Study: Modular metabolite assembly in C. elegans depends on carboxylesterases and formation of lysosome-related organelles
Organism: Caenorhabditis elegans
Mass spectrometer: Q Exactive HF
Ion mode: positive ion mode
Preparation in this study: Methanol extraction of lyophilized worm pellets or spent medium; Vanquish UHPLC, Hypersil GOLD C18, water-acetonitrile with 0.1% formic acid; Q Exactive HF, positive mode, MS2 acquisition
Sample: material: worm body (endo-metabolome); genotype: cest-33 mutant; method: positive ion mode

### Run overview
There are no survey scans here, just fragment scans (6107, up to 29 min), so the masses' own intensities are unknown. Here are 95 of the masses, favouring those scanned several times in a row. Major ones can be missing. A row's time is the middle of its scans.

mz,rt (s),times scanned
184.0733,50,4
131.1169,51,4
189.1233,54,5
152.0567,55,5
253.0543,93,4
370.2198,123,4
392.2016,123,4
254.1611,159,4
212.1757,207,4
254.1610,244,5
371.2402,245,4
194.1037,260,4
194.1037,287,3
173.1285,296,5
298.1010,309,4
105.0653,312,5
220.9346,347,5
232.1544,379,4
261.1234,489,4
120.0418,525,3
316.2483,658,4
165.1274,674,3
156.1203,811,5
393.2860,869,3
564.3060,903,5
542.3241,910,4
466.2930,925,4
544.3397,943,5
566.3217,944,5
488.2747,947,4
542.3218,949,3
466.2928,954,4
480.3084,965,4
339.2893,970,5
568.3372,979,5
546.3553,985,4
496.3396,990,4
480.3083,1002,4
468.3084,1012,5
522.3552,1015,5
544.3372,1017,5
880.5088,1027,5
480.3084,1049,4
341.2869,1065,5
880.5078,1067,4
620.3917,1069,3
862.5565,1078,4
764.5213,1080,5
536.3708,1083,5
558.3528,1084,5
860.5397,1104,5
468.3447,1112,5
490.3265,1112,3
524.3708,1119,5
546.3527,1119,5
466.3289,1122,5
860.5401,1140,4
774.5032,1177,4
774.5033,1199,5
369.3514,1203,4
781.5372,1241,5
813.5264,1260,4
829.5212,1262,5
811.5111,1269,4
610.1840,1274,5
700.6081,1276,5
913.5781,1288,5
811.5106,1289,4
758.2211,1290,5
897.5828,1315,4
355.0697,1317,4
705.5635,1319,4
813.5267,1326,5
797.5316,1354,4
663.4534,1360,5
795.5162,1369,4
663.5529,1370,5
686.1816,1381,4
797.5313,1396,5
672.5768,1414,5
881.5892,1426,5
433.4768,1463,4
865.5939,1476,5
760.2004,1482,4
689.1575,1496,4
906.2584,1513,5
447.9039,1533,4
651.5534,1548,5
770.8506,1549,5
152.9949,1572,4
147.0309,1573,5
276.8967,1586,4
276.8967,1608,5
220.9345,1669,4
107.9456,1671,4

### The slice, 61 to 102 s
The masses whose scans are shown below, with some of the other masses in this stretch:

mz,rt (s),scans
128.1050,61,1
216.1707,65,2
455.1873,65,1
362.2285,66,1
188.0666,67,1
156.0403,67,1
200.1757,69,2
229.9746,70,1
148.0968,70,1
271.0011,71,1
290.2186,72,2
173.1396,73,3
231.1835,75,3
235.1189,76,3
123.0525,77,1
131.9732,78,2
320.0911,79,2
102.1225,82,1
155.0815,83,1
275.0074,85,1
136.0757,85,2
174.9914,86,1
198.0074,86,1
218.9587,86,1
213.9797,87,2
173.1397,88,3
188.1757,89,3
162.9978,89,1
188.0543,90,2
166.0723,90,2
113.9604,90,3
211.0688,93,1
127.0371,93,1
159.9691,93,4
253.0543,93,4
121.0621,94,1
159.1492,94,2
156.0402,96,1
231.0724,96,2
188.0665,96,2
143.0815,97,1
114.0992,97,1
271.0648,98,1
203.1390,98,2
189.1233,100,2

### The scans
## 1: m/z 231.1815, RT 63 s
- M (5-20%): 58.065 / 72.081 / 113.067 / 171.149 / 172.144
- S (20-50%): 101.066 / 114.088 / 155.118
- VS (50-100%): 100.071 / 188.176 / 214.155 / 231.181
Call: C10H23N4O2+; most likely C10H22N4O2 as [M+H]+. No structure assigned. Estimated probability 1.00. Likely class: Carboximidic acids and derivatives.
Fragment ions:
231.181 C10H23N4O2+ (precursor)
214.155 C10H20N3O2+ loss of NH3
188.176 C9H22N3O+ loss of HNCO
172.144 C8H18N3O+ loss of C2H5NO
171.149 C9H19N2O+ loss of CH4N2O
155.118 C8H15N2O+ loss of C2H8N2O
72.081 C4H10N+ loss of C6H13N3O2
58.065 C3H8N+ loss of C7H15N3O2
Structure candidates for C10H22N4O2 [M+H]+, most likely first:
CC(=O)NCCCCNCCCNC(N)=O (in silico) 0.09
CC(=O)NCCCNCCCCNC(N)=O (in silico) 0.05
not listed 0.86

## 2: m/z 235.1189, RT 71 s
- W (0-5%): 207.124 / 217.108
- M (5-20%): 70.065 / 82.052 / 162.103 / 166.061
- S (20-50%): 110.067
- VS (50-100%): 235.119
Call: The ion is C11H15N4O2+.

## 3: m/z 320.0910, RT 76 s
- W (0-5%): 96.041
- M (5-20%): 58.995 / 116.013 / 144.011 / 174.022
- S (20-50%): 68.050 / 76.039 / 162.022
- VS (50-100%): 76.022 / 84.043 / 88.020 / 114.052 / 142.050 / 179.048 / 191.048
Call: C11H18N3O6S+; most likely C11H17N3O6S as [M+H]+. No structure assigned. Estimated probability 0.86. Likely class: Carboxylic acids and derivatives.
Fragment ions:
191.048 C6H11N2O3S+ loss of C5H7NO3
179.048 C5H11N2O3S+ loss of C6H7NO3
174.022 C6H8NO3S+ loss of C5H10N2O3
162.022 C5H8NO3S+ loss of C6H10N2O3
144.011 C5H6NO2S+ loss of C6H12N2O4
142.050 C6H8NO3+ loss of C5H10N2O3S
84.043 C4H6NO+
76.039 C2H6NO2+
76.022 C2H6NS+
68.050 C4H6N+
58.995 C2H3S+
Structure candidates for C11H17N3O6S [M+H]+, most likely first:
NC(CSCN1C(=O)CCC1C(=O)O)C(=O)NCC(=O)O 0.19
not listed 0.81

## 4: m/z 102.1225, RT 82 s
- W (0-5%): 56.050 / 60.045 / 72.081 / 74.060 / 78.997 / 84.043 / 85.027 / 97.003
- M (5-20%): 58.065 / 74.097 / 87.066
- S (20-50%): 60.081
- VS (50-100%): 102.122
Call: Unknown.

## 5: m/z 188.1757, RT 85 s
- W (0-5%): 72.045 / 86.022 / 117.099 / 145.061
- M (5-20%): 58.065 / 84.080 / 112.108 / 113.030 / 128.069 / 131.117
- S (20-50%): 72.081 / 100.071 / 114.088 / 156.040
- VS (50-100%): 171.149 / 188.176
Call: Tentatively N8-Acetylspermidine, CC(=O)NCCCCNCCCN (C9H21N3O, [M+H]+). This scan alone may not settle the call. Estimated probability 0.60.
Fragment ions:
188.176 C9H22N3O+ (precursor)
171.149 C9H19N2O+ loss of NH3
131.117 C6H15N2O+ loss of C3H7N
84.080 C5H10N+ loss of C4H12N2O
72.081 C4H10N+ loss of C5H12N2O
72.045 C3H6NO+ loss of C6H16N2
58.065 C3H8N+ loss of C6H14N2O
Structure candidates for C9H21N3O [M+H]+, most likely first:
N8-Acetylspermidine, CC(=O)NCCCCNCCCN 0.60
not listed 0.40

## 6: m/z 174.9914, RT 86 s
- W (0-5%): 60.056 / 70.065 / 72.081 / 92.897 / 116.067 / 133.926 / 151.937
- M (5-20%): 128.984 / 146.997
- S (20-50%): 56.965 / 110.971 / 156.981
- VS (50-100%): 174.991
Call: Reads as inorganic or metal-containing ion. Estimated probability 0.80.

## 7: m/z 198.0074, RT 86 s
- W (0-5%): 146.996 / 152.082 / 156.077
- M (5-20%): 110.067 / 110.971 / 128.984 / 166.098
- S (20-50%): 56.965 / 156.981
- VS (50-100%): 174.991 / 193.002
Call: Reads as metal adduct ion. Estimated probability 0.59.

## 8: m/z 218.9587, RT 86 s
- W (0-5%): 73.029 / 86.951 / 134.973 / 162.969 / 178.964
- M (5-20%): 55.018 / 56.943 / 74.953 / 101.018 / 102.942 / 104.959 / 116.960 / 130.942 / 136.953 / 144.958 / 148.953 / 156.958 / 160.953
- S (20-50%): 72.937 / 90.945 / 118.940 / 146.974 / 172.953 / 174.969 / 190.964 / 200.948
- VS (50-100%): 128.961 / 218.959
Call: Reads as inorganic or metal-containing ion. Estimated probability 0.80.

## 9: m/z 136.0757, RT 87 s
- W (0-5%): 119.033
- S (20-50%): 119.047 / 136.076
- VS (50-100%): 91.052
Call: Best ion formula, uncertain: C8H10NO+. This ion alone may not settle the call.

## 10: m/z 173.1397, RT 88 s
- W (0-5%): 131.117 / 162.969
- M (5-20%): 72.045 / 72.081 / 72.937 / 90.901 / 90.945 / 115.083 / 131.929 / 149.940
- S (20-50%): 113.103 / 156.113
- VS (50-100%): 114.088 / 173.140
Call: Best ion formula, uncertain: C7H17N4O+. The call may need more than this one scan. Some main peaks are unassigned, so the spectrum may be mixed.

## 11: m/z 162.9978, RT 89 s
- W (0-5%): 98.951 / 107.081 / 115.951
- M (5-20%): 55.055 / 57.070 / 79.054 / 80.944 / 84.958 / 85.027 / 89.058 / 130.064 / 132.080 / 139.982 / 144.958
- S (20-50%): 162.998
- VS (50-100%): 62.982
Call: Not annotated.

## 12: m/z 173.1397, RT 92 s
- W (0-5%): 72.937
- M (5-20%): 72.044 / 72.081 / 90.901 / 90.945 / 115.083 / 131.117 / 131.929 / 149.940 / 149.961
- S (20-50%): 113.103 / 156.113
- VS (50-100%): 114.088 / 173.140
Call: Best ion formula, uncertain: C7H17N4O+. This ion alone may not settle the call. Some main peaks are unassigned, so the spectrum may be mixed.

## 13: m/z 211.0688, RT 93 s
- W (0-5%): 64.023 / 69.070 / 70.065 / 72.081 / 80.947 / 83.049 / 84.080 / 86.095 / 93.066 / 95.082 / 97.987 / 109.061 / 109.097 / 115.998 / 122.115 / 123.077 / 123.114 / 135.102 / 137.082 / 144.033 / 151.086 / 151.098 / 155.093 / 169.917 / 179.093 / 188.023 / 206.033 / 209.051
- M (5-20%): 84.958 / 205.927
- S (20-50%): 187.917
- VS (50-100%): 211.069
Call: Best ion formula, uncertain: C7H12N2NaO4+. This ion alone may not settle the call.

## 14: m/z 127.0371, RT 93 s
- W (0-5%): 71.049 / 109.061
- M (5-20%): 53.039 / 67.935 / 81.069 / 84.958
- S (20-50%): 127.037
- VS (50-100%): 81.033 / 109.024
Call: By mass alone: 81.033 C5H5O+.

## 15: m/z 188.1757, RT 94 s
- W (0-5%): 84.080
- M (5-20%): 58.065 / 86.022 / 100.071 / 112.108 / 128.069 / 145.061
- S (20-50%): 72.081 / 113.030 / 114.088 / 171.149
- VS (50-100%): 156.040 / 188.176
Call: Tentatively N8-Acetylspermidine, CC(=O)NCCCCNCCCN (C9H21N3O, [M+H]+). Some main peaks are unassigned, so the spectrum may be mixed.

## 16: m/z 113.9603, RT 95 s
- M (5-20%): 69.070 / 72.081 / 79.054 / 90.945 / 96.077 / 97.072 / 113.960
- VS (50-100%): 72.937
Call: Reads as inorganic or metal-containing ion. This scan alone may not settle the call. Estimated probability 0.78.

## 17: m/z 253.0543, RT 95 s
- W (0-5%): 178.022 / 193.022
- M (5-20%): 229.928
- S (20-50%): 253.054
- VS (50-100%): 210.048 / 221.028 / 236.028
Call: C7H10N4NaO5+; most likely C7H10N4O5 as [M+Na]+. No structure assigned.

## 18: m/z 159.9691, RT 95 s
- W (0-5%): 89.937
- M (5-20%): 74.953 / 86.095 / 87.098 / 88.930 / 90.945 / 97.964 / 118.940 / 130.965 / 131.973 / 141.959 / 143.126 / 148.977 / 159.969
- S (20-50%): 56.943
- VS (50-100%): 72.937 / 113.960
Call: Reads as inorganic or metal-containing ion. Estimated probability 0.80.

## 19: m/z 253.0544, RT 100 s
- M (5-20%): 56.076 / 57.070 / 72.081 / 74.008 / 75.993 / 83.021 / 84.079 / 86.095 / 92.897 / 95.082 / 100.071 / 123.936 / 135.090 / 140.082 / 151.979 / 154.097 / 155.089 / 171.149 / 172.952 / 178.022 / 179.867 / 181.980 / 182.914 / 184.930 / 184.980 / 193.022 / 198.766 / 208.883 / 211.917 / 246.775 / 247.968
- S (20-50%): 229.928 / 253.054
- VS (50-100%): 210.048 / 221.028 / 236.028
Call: Neutral losses: NH3 to 236.028, CH4O to 221.028, HNCO to 210.048.

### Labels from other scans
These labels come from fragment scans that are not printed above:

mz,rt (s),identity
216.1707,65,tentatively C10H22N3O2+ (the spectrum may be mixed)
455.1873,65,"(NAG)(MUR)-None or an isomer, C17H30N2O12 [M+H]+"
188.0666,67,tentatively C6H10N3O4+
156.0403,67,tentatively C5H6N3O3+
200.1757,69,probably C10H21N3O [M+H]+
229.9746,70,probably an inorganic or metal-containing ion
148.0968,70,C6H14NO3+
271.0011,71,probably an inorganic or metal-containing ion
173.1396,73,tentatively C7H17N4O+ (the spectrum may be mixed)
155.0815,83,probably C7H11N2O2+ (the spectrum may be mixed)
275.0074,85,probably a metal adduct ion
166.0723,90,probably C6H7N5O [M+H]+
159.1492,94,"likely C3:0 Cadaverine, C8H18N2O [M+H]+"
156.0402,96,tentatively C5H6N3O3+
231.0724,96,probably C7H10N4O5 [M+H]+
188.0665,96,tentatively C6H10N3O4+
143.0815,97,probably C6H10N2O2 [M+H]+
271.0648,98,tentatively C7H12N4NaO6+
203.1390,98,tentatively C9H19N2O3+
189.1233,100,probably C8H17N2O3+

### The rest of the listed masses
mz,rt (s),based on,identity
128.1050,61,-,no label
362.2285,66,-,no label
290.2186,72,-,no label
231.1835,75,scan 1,probably C10H22N4O2 [M+H]+
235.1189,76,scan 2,probably C11H15N4O2+
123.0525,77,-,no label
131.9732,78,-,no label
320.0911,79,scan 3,probably C11H17N3O6S [M+H]+
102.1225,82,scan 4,no label
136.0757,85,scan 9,tentatively C8H10NO+
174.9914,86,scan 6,probably an inorganic or metal-containing ion
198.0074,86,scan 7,probably a metal adduct ion
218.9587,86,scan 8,probably an inorganic or metal-containing ion
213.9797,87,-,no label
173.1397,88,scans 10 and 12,tentatively C7H17N4O+ (the spectrum may be mixed)
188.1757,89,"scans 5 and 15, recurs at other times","tentatively N8-Acetylspermidine, C9H21N3O [M+H]+ (perhaps background, or a peak's tail)"
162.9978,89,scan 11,no label
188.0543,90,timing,probably [M+Na]+ of the molecule that gives 166.0723 (C6H7N5O)
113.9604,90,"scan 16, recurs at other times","probably an inorganic or metal-containing ion (perhaps background, or a peak's tail)"
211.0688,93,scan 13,tentatively C7H12N2NaO4+
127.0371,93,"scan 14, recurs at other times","no label (perhaps background, or a peak's tail)"
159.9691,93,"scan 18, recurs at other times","probably an inorganic or metal-containing ion (perhaps background, or a peak's tail)"
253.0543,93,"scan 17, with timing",probably [M+Na]+ of the molecule that gives 231.0724 (C7H10N4O5)
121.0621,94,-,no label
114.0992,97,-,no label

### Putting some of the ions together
- At 90 s, 2 masses probably come from one molecule, C6H7N5O: 166.0723 [M+H]+ and 188.0543 [M+Na]+.
- At 96 s, 2 masses probably come from one molecule, C7H10N4O5: 231.0724 [M+H]+ and 253.0543 [M+Na]+.